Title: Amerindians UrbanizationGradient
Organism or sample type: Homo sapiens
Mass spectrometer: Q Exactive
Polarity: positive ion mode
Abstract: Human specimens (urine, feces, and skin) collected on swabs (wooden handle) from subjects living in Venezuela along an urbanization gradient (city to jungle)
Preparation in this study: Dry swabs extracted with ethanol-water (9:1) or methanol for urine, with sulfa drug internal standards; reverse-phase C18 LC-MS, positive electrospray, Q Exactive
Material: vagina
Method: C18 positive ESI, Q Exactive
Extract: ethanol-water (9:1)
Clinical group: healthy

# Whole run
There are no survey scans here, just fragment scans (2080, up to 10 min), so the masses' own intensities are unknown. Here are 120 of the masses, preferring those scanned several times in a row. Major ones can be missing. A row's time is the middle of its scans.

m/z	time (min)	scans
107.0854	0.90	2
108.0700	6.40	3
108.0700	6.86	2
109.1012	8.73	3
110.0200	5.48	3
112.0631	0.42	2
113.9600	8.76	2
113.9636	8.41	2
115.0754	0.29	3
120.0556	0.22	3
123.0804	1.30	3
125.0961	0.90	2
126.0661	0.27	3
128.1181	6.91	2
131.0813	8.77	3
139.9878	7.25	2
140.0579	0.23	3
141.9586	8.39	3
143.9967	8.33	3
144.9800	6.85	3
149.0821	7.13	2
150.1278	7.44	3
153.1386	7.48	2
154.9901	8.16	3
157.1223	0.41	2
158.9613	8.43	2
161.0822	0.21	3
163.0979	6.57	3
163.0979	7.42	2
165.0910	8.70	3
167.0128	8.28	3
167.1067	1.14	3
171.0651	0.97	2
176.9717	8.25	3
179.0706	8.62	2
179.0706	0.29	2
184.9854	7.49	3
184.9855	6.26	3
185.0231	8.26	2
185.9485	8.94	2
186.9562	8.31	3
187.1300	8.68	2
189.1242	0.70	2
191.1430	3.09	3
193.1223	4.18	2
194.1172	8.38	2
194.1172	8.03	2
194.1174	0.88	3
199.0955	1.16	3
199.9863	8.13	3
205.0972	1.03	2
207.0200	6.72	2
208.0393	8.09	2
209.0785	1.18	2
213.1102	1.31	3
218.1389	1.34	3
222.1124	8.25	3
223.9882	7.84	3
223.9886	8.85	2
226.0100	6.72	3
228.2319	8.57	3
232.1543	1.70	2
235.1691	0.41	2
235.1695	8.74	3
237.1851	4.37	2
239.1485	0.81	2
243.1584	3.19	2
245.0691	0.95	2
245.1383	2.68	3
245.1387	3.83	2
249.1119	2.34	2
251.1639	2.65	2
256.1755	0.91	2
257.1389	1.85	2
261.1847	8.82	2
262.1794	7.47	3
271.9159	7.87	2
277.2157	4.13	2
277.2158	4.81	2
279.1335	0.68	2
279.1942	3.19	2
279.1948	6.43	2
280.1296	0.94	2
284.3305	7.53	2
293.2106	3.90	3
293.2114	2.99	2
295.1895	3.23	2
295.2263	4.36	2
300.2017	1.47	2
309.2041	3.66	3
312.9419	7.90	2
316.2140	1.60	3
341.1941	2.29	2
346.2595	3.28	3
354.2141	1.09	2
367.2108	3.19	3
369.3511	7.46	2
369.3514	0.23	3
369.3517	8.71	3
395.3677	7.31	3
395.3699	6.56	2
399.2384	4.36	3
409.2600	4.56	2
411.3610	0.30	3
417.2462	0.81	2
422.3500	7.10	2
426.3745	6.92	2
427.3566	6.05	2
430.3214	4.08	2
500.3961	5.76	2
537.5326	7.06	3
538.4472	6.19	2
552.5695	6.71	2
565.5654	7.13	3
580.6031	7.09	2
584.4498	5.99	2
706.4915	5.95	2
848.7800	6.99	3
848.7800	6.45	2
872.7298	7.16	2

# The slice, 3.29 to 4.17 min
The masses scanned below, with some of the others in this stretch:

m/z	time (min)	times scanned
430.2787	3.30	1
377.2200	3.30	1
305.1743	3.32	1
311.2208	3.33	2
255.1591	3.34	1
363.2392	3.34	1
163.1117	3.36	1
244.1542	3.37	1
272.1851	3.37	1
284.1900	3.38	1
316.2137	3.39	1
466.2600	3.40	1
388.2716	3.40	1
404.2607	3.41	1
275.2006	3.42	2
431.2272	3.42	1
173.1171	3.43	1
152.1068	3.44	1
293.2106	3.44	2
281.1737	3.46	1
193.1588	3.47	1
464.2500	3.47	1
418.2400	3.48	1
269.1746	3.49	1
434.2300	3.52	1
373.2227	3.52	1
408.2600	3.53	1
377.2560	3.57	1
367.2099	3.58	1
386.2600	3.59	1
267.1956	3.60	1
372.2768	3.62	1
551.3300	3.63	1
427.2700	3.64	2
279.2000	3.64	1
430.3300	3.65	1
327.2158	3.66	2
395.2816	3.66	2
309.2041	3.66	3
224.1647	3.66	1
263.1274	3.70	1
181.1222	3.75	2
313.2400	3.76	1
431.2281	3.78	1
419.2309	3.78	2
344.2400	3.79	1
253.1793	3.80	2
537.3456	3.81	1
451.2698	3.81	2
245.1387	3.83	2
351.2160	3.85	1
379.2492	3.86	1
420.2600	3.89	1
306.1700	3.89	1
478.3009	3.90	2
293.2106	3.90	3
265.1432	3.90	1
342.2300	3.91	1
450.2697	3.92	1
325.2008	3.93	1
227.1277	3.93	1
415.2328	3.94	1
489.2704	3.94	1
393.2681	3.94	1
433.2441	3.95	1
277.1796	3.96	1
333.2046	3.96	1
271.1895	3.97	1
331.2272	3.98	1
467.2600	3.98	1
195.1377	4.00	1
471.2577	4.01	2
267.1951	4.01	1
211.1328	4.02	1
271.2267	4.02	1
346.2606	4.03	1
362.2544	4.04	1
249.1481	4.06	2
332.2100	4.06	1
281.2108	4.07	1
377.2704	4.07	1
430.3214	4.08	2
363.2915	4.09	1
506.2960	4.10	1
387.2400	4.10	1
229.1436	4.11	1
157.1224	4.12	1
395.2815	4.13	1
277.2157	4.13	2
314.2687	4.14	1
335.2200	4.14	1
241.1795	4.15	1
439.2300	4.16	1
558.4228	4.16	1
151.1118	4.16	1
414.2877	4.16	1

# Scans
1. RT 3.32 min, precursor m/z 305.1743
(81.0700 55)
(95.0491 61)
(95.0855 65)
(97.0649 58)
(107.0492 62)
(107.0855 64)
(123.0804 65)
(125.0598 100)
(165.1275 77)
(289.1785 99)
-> Ion formula probably C18H25O4+.
Peak formulas, by exact mass: 81.0700 = C6H9+; 95.0491 = C6H7O+; 95.0855 = C7H11+; 97.0649 = C6H9O+; 107.0492 = C7H7O+ (C11H18O3 lost); 107.0855 = C8H11+ (C10H14O4 lost); 125.0598 = C7H9O2+ (C11H16O2 lost); 165.1275 = C11H17O+ (C7H8O3 lost)

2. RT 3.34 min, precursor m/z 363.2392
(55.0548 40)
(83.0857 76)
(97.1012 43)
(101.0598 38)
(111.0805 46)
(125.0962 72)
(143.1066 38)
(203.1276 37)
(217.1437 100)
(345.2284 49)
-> Ion formula probably C18H35O7+.
Peak formulas, by exact mass: 55.0548 = C4H7+; 83.0857 = C6H11+; 97.1012 = C7H13+; 101.0598 = C5H9O2+; 111.0805 = C7H11O+; 143.1066 = C8H15O2+; 203.1276 = C10H19O4+ (C8H16O3 lost); 217.1437 = C11H21O4+ (C7H14O3 lost); 345.2284 = C18H33O6+ (H2O lost)

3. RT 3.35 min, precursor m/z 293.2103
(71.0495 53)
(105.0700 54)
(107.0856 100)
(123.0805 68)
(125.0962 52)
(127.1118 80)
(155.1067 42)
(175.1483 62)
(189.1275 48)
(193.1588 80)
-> Composition C18H29O3+; not identified further.
Peak formulas, by exact mass: 71.0495 = C4H7O+; 105.0700 = C8H9+ (C10H20O3 lost); 107.0856 = C8H11+ (C10H18O3 lost); 127.1118 = C8H15O+ (C10H14O2 lost); 155.1067 = C9H15O2+ (C9H14O lost); 175.1483 = C13H19+ (C5H10O3 lost); 189.1275 = C13H17O+ (C5H12O2 lost); 193.1588 = C13H21O+ (C5H8O2 lost)

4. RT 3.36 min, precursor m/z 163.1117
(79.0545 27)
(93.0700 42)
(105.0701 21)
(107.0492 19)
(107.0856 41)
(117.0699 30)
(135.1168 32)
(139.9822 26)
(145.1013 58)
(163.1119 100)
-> Composition C11H15O+; not identified further.
Peak formulas, by exact mass: 79.0545 = C6H7+ (C5H8O lost); 93.0700 = C7H9+ (C4H6O lost); 105.0701 = C8H9+ (C3H6O lost); 107.0492 = C7H7O+ (C4H8 lost); 107.0856 = C8H11+ (C3H4O lost); 117.0699 = C9H9+ (C2H6O lost); 135.1168 = C10H15+ (CO lost); 145.1013 = C11H13+ (H2O lost); 163.1119 = precursor

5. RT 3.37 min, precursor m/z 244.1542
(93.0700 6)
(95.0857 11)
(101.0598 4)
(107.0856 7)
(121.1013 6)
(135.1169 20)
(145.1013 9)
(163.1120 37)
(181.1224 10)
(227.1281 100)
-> Composition C12H22NO4+; not identified further.
Peak formulas, by exact mass: 93.0700 = C7H9+ (C5H13NO4 lost); 95.0857 = C7H11+ (C5H11NO4 lost); 101.0598 = C5H9O2+ (C7H13NO2 lost); 107.0856 = C8H11+ (C4H11NO4 lost); 135.1169 = C10H15+ (C2H7NO4 lost); 145.1013 = C11H13+; 163.1120 = C11H15O+; 181.1224 = C11H17O2+ (CH5NO2 lost); 227.1281 = C12H19O4+ (NH3 lost)

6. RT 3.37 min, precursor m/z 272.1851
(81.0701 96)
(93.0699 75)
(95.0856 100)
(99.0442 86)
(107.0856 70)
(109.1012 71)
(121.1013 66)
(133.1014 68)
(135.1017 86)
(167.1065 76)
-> Composition C14H26NO4+; not identified further.
Peak formulas, by exact mass: 81.0701 = C6H9+ (C8H17NO4 lost); 93.0699 = C7H9+ (C7H17NO4 lost); 95.0856 = C7H11+ (C7H15NO4 lost); 99.0442 = C5H7O2+ (C9H19NO2 lost); 107.0856 = C8H11+ (C6H15NO4 lost); 109.1012 = C8H13+ (C6H13NO4 lost); 135.1017 = C6H15O3+ (C8H11NO lost); 167.1065 = C10H15O2+ (C4H11NO2 lost)

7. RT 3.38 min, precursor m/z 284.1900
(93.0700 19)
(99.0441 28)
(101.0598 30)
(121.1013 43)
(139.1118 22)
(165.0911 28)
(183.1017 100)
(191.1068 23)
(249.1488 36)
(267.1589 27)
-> Fragments with one fitting formula: 93.0700 C7H9+. No formula scored well. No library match.

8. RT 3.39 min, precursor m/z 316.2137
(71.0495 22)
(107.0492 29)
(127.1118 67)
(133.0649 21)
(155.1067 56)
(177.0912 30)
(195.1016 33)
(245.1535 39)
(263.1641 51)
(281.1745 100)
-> Ion C16H30NO5+, likely [M+NH4]+ of C16H26O5; structure open.
Peak formulas, by exact mass: 71.0495 = C4H7O+; 107.0492 = C7H7O+; 127.1118 = C8H15O+ (C8H15NO4 lost); 133.0649 = C9H9O+; 155.1067 = C9H15O2+ (C7H15NO3 lost); 245.1535 = C16H21O2+; 263.1641 = C16H23O3+ (2 H2O + NH3 lost); 281.1745 = C16H25O4+ (H2O + NH3 lost)

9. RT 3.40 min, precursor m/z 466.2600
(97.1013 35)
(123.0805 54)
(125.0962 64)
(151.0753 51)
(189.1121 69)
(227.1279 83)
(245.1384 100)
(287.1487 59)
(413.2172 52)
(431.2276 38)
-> Fragments with one fitting formula: 97.1013 C7H13+. No formula scored well. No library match.

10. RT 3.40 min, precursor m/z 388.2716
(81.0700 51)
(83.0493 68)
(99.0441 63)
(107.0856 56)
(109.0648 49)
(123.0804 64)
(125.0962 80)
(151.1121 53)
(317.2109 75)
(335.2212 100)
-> Ion formula probably C20H38NO6+.
Peak formulas, by exact mass: 81.0700 = C6H9+; 83.0493 = C5H7O+; 99.0441 = C5H7O2+; 107.0856 = C8H11+; 109.0648 = C7H9O+; 151.1121 = C10H15O+; 317.2109 = C20H29O3+; 335.2212 = C20H31O4+ (2 H2O + NH3 lost)

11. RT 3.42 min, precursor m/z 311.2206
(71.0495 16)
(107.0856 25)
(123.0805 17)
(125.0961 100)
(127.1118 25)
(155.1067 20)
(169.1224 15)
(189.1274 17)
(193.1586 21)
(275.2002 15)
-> Composition C18H31O4+; not identified further.
Peak formulas, by exact mass: 71.0495 = C4H7O+; 107.0856 = C8H11+; 127.1118 = C8H15O+ (C10H16O3 lost); 155.1067 = C9H15O2+ (C9H16O2 lost); 169.1224 = C10H17O2+ (C8H14O2 lost); 193.1586 = C13H21O+ (C5H10O3 lost); 275.2002 = C18H27O2+ (2 H2O lost)

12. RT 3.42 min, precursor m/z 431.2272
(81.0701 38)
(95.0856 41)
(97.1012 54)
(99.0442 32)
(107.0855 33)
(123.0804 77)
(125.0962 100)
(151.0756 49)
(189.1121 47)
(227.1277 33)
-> Composition C21H35O9+; not identified further.
Peak formulas, by exact mass: 81.0701 = C6H9+; 95.0856 = C7H11+; 97.1012 = C7H13+; 99.0442 = C5H7O2+; 107.0855 = C8H11+; 151.0756 = C9H11O2+; 189.1121 = C9H17O4+; 227.1277 = C12H19O4+

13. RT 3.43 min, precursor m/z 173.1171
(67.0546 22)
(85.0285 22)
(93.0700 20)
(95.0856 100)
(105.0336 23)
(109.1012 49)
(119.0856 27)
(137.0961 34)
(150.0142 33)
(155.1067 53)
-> Ion C9H17O3+, likely [M+H]+ of C9H16O3; structure open.
Peak formulas, by exact mass: 67.0546 = C5H7+ (C4H10O3 lost); 85.0285 = C4H5O2+ (C5H12O lost); 93.0700 = C7H9+; 95.0856 = C7H11+ (C2H6O3 lost); 109.1012 = C8H13+ (CH2O2 + H2O lost); 119.0856 = C9H11+ (3 H2O lost); 137.0961 = C9H13O+ (2 H2O lost); 155.1067 = C9H15O2+ (H2O lost)

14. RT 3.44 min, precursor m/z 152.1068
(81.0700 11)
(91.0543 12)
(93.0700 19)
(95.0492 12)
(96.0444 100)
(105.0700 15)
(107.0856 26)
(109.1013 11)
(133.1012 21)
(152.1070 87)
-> Ion C9H14NO+, likely [M+H]+ of C9H13NO; structure open.
Peak formulas, by exact mass: 81.0700 = C6H9+ (C3H5NO lost); 91.0543 = C7H7+ (C2H7NO lost); 93.0700 = C7H9+ (C2H5NO lost); 95.0492 = C6H7O+ (C3H7N lost); 96.0444 = C5H6NO+ (C4H8 lost); 105.0700 = C8H9+ (CH5NO lost); 107.0856 = C8H11+ (CH3NO lost); 109.1013 = C8H13+ (HNCO lost); 152.1070 = precursor

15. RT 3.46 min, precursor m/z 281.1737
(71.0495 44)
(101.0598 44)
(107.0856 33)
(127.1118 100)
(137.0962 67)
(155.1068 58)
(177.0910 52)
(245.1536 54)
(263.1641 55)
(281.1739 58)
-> Composition C16H25O4+; not identified further.
Peak formulas, by exact mass: 71.0495 = C4H7O+; 101.0598 = C5H9O2+ (C11H16O2 lost); 107.0856 = C8H11+ (C8H14O4 lost); 127.1118 = C8H15O+ (C8H10O3 lost); 137.0962 = C9H13O+ (C7H12O3 lost); 155.1068 = C9H15O2+ (C7H10O2 lost); 177.0910 = C11H13O2+ (C5H12O2 lost); 245.1536 = C16H21O2+ (2 H2O lost); 263.1641 = C16H23O3+ (H2O lost); 281.1739 = precursor

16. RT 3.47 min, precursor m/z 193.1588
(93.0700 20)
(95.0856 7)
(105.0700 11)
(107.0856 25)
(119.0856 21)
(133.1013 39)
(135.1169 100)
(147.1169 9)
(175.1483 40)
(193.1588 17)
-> Composition C13H21O+; not identified further.
Peak formulas, by exact mass: 93.0700 = C7H9+ (C6H12O lost); 95.0856 = C7H11+ (C6H10O lost); 105.0700 = C8H9+ (C5H12O lost); 107.0856 = C8H11+ (C5H10O lost); 119.0856 = C9H11+ (C4H10O lost); 135.1169 = C10H15+ (C3H6O lost); 147.1169 = C11H15+ (C2H6O lost); 175.1483 = C13H19+ (H2O lost); 193.1588 = precursor

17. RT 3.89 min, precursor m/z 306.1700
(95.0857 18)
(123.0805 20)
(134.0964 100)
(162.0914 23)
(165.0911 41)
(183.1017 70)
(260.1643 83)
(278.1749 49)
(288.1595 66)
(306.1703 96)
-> Composition C17H24NO4+; not identified further.
Peak formulas, by exact mass: 95.0857 = C7H11+; 134.0964 = C9H12N+ (C8H12O4 lost); 162.0914 = C10H12NO+ (C7H12O3 lost); 165.0911 = C10H13O2+ (C7H11NO2 lost); 183.1017 = C10H15O3+ (C7H9NO lost); 260.1643 = C16H22NO2+ (CH2O2 lost); 278.1749 = C16H24NO3+ (CO lost); 288.1595 = C17H22NO3+ (H2O lost); 306.1703 = precursor

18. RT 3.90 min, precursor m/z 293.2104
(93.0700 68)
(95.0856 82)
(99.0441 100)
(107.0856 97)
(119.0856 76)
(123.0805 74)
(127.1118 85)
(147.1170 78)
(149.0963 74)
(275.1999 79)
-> Composition C18H29O3+; not identified further. Class: Fatty Acyls.
Peak formulas, by exact mass: 93.0700 = C7H9+; 95.0856 = C7H11+ (C11H18O3 lost); 99.0441 = C5H7O2+ (C13H22O lost); 107.0856 = C8H11+ (C10H18O3 lost); 119.0856 = C9H11+ (C9H18O3 lost); 127.1118 = C8H15O+ (C10H14O2 lost); 147.1170 = C11H15+ (C7H14O3 lost); 149.0963 = C10H13O+ (C8H16O2 lost); 275.1999 = C18H27O2+ (H2O lost)

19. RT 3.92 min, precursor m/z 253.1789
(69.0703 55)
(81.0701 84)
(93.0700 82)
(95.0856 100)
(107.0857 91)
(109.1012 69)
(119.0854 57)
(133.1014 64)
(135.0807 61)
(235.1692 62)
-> Composition C15H25O3+; not identified further.
Peak formulas, by exact mass: 69.0703 = C5H9+ (C10H16O3 lost); 81.0701 = C6H9+ (C9H16O3 lost); 93.0700 = C7H9+ (C8H16O3 lost); 95.0856 = C7H11+ (C8H14O3 lost); 107.0857 = C8H11+ (C7H14O3 lost); 109.1012 = C8H13+ (C7H12O3 lost); 119.0854 = C9H11+ (C6H14O3 lost); 135.0807 = C9H11O+ (C6H14O2 lost); 235.1692 = C15H23O2+ (H2O lost)

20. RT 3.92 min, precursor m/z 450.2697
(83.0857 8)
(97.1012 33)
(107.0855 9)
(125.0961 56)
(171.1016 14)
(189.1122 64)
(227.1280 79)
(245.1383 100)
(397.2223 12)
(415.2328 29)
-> Ion formula probably C21H40NO9+.
Peak formulas, by exact mass: 83.0857 = C6H11+; 97.1012 = C7H13+; 107.0855 = C8H11+; 171.1016 = C9H15O3+; 189.1122 = C9H17O4+; 227.1280 = C12H19O4+; 245.1383 = C12H21O5+; 397.2223 = C21H33O7+ (2 H2O + NH3 lost); 415.2328 = C21H35O8+ (H2O + NH3 lost)

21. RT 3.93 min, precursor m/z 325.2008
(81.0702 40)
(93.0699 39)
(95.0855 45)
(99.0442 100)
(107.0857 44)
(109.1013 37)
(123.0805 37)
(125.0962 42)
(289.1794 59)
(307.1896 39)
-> Composition C18H29O5+; not identified further.
Peak formulas, by exact mass: 81.0702 = C6H9+; 93.0699 = C7H9+; 95.0855 = C7H11+; 99.0442 = C5H7O2+; 107.0857 = C8H11+; 109.1013 = C8H13+; 289.1794 = C18H25O3+ (2 H2O lost); 307.1896 = C18H27O4+ (H2O lost)

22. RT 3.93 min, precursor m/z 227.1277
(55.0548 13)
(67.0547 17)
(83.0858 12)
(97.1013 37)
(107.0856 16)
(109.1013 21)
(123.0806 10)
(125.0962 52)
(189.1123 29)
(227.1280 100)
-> Composition C12H19O4+; not identified further. May be an in-source fragment.
Peak formulas, by exact mass: 55.0548 = C4H7+ (C8H12O4 lost); 67.0547 = C5H7+ (C7H12O4 lost); 83.0858 = C6H11+ (C6H8O4 lost); 97.1013 = C7H13+ (C5H6O4 lost); 107.0856 = C8H11+ (C4H8O4 lost); 109.1013 = C8H13+ (C4H6O4 lost); 189.1123 = C9H17O4+ (C3H2 lost); 227.1280 = precursor

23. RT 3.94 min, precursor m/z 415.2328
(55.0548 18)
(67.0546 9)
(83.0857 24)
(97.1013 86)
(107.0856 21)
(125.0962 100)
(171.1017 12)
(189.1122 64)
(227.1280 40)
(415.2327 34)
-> Composition C21H35O8+; not identified further.
Peak formulas, by exact mass: 55.0548 = C4H7+; 67.0546 = C5H7+; 83.0857 = C6H11+; 97.1013 = C7H13+; 107.0856 = C8H11+; 171.1017 = C9H15O3+; 189.1122 = C9H17O4+; 227.1280 = C12H19O4+ (C9H16O4 lost); 415.2327 = precursor

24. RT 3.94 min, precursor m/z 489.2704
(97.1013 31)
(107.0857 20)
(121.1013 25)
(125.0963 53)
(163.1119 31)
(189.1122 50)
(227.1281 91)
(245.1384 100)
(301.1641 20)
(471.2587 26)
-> Composition C24H41O10+; not identified further.
Peak formulas, by exact mass: 97.1013 = C7H13+; 107.0857 = C8H11+; 163.1119 = C11H15O+; 189.1122 = C9H17O4+; 227.1281 = C12H19O4+; 245.1384 = C12H21O5+; 301.1641 = C15H25O6+ (C9H16O4 lost); 471.2587 = C24H39O9+ (H2O lost)

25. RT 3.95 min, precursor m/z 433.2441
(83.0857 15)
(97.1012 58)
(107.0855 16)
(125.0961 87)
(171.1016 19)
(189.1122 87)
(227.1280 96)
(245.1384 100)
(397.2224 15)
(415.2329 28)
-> Ion formula probably C21H37O9+.
Peak formulas, by exact mass: 83.0857 = C6H11+; 97.1012 = C7H13+; 107.0855 = C8H11+; 171.1016 = C9H15O3+; 189.1122 = C9H17O4+; 227.1280 = C12H19O4+; 245.1384 = C12H21O5+ (C9H16O4 lost); 397.2224 = C21H33O7+ (2 H2O lost); 415.2329 = C21H35O8+ (H2O lost)

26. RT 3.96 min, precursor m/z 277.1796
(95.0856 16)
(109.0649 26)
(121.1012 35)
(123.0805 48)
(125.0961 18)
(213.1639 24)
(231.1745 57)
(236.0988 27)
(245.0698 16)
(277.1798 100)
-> Composition C17H25O3+; not identified further.
Peak formulas, by exact mass: 95.0856 = C7H11+ (C10H14O3 lost); 109.0649 = C7H9O+ (C10H16O2 lost); 213.1639 = C16H21+ (CH2O2 + H2O lost); 231.1745 = C16H23O+ (CH2O2 lost); 277.1798 = precursor

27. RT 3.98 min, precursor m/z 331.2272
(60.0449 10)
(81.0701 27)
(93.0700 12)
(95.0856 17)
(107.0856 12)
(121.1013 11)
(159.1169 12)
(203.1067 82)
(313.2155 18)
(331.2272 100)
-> Composition C21H31O3+; not identified further. May be an in-source fragment.
Peak formulas, by exact mass: 81.0701 = C6H9+; 93.0700 = C7H9+; 95.0856 = C7H11+; 107.0856 = C8H11+; 159.1169 = C12H15+ (C9H16O3 lost); 203.1067 = C13H15O2+ (C8H16O lost); 313.2155 = C21H29O2+ (H2O lost); 331.2272 = precursor

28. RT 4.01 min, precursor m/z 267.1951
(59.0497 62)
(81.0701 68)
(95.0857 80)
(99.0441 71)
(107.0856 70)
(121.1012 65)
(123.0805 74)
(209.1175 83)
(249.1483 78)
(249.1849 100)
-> Composition C16H27O3+; not identified further.
Peak formulas, by exact mass: 59.0497 = C3H7O+; 81.0701 = C6H9+ (C10H18O3 lost); 95.0857 = C7H11+ (C9H16O3 lost); 99.0441 = C5H7O2+ (C11H20O lost); 107.0856 = C8H11+ (C8H16O3 lost); 209.1175 = C12H17O3+ (C4H10 lost); 249.1849 = C16H25O2+ (H2O lost)

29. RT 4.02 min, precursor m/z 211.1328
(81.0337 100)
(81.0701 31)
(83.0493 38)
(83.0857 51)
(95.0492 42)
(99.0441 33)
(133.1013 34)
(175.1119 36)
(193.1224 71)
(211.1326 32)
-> Composition C12H19O3+; not identified further.
Peak formulas, by exact mass: 81.0337 = C5H5O+ (C7H14O2 lost); 81.0701 = C6H9+ (C6H10O3 lost); 83.0493 = C5H7O+ (C7H12O2 lost); 83.0857 = C6H11+ (C6H8O3 lost); 95.0492 = C6H7O+ (C6H12O2 lost); 99.0441 = C5H7O2+ (C7H12O lost); 175.1119 = C12H15O+ (2 H2O lost); 193.1224 = C12H17O2+ (H2O lost); 211.1326 = precursor

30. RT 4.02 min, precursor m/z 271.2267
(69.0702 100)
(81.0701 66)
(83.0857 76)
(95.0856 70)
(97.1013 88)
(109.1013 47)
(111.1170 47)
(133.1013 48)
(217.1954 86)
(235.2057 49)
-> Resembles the [M+H]+ spectrum of 16-hydroxypalmitic acid (O=C(O)CCCCCCCCCCCCCCCO, m/z 273.2424); the precursor differs by -H2. So [M+H]+ of C16H30O3. Reads as two fewer hydrogens (one more ring or double bond). Treat the relationship as a lead only.
Peak formulas, by exact mass: 69.0702 = C5H9+; 81.0701 = C6H9+ (C10H22O3 lost); 83.0857 = C6H11+ (C10H20O3 lost); 95.0856 = C7H11+ (C9H20O3 lost); 97.1013 = C7H13+ (C9H18O3 lost); 109.1013 = C8H13+ (C8H18O3 lost); 111.1170 = C8H15+ (C8H16O3 lost); 217.1954 = C16H25+ (3 H2O lost); 235.2057 = C16H27O+ (2 H2O lost)

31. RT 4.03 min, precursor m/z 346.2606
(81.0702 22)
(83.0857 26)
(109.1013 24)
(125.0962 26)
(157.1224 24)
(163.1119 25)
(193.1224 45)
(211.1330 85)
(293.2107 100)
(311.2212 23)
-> Ion C18H36NO5+, likely [M+NH4]+ of C18H32O5; structure open.
Peak formulas, by exact mass: 81.0702 = C6H9+; 83.0857 = C6H11+; 109.1013 = C8H13+; 157.1224 = C9H17O2+ (C9H19NO3 lost); 163.1119 = C11H15O+; 293.2107 = C18H29O3+ (2 H2O + NH3 lost); 311.2212 = C18H31O4+ (H2O + NH3 lost)

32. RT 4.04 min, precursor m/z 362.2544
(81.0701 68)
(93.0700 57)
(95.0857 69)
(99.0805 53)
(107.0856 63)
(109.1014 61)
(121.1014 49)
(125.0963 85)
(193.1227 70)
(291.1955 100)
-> Ion C18H36NO6+, likely [M+NH4]+ of C18H32O6; structure open.
Peak formulas, by exact mass: 81.0701 = C6H9+; 93.0700 = C7H9+; 95.0857 = C7H11+; 99.0805 = C6H11O+; 107.0856 = C8H11+; 109.1014 = C8H13+; 193.1227 = C12H17O2+; 291.1955 = C18H27O3+

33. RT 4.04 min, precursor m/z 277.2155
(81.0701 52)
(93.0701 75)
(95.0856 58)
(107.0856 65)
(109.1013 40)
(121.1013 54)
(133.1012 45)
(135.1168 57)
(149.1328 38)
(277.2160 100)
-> Composition C18H29O2+; not identified further.
Peak formulas, by exact mass: 81.0701 = C6H9+ (C12H20O2 lost); 93.0701 = C7H9+ (C11H20O2 lost); 95.0856 = C7H11+ (C11H18O2 lost); 107.0856 = C8H11+ (C10H18O2 lost); 109.1013 = C8H13+ (C10H16O2 lost); 135.1168 = C10H15+ (C8H14O2 lost); 149.1328 = C11H17+ (C7H12O2 lost); 277.2160 = precursor

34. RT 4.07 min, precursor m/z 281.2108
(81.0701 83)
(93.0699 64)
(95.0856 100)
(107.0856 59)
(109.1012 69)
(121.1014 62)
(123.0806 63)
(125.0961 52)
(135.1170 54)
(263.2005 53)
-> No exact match. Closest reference: FA 18:3;O2 ([M+H-H2O]+ 293.2111), shifted by -12.0000 (-C). That gives C17H29O3+. Treat the relationship as a lead only.
Peak formulas, by exact mass: 81.0701 = C6H9+; 93.0699 = C7H9+ (C10H20O3 lost); 95.0856 = C7H11+ (C10H18O3 lost); 107.0856 = C8H11+ (C9H18O3 lost); 109.1012 = C8H13+ (C9H16O3 lost); 135.1170 = C10H15+ (C7H14O3 lost); 263.2005 = C17H27O2+ (H2O lost)

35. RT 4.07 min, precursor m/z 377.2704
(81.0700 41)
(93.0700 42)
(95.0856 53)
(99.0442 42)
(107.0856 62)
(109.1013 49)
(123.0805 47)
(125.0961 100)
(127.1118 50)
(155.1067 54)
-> Ion formula probably C23H37O4+. This ion alone may not settle the call.
Peak formulas, by exact mass: 81.0700 = C6H9+; 93.0700 = C7H9+; 95.0856 = C7H11+; 99.0442 = C5H7O2+; 107.0856 = C8H11+; 109.1013 = C8H13+; 127.1118 = C8H15O+; 155.1067 = C9H15O2+

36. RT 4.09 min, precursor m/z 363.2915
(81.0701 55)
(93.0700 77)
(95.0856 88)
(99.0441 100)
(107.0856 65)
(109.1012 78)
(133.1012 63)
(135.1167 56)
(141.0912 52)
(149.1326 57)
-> Ion formula probably C23H39O3+.
Peak formulas, by exact mass: 81.0701 = C6H9+; 93.0700 = C7H9+; 95.0856 = C7H11+; 99.0441 = C5H7O2+; 107.0856 = C8H11+; 109.1012 = C8H13+; 135.1167 = C10H15+; 141.0912 = C8H13O2+; 149.1326 = C11H17+

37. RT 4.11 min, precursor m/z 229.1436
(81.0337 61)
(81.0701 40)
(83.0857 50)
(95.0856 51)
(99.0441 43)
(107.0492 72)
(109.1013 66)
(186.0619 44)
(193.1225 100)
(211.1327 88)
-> Composition C12H21O4+; not identified further.
Peak formulas, by exact mass: 81.0337 = C5H5O+ (C7H16O3 lost); 81.0701 = C6H9+ (C6H12O4 lost); 83.0857 = C6H11+ (C6H10O4 lost); 95.0856 = C7H11+ (C5H10O4 lost); 99.0441 = C5H7O2+ (C7H14O2 lost); 107.0492 = C7H7O+; 109.1013 = C8H13+ (C4H8O4 lost); 193.1225 = C12H17O2+ (2 H2O lost); 211.1327 = C12H19O3+ (H2O lost)

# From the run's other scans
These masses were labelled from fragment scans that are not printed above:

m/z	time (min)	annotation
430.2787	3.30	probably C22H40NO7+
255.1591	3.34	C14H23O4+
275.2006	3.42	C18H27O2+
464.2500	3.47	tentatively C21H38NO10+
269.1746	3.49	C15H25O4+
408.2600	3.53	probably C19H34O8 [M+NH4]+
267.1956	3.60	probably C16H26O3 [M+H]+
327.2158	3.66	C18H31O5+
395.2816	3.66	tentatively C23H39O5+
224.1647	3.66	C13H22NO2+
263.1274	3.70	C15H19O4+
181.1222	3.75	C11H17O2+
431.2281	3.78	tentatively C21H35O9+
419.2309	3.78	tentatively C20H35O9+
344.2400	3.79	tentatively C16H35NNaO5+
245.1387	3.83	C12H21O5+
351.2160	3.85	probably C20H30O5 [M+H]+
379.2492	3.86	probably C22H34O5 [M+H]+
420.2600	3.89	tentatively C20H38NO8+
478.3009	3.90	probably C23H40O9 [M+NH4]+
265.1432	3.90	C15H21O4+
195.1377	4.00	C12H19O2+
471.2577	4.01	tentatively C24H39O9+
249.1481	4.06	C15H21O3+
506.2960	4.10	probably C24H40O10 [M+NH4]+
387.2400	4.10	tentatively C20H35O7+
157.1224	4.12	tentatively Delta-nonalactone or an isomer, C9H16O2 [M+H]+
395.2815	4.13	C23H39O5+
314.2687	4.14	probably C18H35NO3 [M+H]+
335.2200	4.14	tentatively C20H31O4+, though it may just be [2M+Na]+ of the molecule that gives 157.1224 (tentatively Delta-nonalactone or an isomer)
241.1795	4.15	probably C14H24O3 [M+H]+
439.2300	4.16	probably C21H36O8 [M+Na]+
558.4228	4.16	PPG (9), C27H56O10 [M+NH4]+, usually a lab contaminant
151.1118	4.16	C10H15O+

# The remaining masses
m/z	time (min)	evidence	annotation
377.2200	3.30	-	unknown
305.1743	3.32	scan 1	tentatively C18H25O4+
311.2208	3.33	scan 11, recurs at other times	C18H31O4+ (perhaps background, or a peak's tail)
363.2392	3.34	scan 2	tentatively C18H35O7+
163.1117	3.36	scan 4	C11H15O+
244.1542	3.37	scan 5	C12H22NO4+
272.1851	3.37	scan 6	C14H26NO4+
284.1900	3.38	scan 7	unknown
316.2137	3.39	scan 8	probably C16H26O5 [M+NH4]+
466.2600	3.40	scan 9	unknown
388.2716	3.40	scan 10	tentatively C20H38NO6+
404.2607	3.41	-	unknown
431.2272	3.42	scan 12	C21H35O9+
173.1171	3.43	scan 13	probably C9H16O3 [M+H]+
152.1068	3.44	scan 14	probably C9H13NO [M+H]+
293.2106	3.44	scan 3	C18H29O3+
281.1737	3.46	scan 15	C16H25O4+
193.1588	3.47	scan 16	C13H21O+
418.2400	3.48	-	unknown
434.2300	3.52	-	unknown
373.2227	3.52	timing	probably [M+H-H2O]+ of the molecule that gives 408.2600 (C19H34O8)
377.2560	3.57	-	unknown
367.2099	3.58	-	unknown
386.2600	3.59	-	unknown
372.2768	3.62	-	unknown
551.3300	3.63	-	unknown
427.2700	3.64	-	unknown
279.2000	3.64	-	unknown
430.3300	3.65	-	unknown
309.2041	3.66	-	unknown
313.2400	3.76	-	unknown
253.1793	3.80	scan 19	C15H25O3+
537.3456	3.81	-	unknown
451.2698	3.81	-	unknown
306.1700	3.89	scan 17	C17H24NO4+
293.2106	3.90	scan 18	C18H29O3+
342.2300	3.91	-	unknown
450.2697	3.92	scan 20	tentatively C21H40NO9+
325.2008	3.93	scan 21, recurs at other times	C18H29O5+ (perhaps background, or a peak's tail)
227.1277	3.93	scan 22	C12H19O4+
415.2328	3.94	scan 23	C21H35O8+
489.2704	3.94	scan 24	C24H41O10+
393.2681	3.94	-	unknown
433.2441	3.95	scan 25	tentatively C21H37O9+
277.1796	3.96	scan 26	C17H25O3+
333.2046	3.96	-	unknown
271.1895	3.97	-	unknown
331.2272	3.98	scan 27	C21H31O3+
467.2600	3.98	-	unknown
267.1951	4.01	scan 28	C16H27O3+
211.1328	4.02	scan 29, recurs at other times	C12H19O3+ (perhaps background, or a peak's tail)
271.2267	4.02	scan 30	probably C16H30O3 [M+H]+
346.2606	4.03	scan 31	probably C18H32O5 [M+NH4]+
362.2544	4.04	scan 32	probably C18H32O6 [M+NH4]+
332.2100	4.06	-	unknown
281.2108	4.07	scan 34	C17H29O3+
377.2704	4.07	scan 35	tentatively C23H37O4+
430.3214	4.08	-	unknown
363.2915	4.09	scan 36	tentatively C23H39O3+
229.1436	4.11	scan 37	C12H21O4+
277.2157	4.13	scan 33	C18H29O2+
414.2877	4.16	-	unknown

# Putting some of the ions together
- At 3.53 min, 2 masses probably come from one molecule, C19H34O8: 408.2600 [M+NH4]+ and 373.2227 [M+H-H2O]+.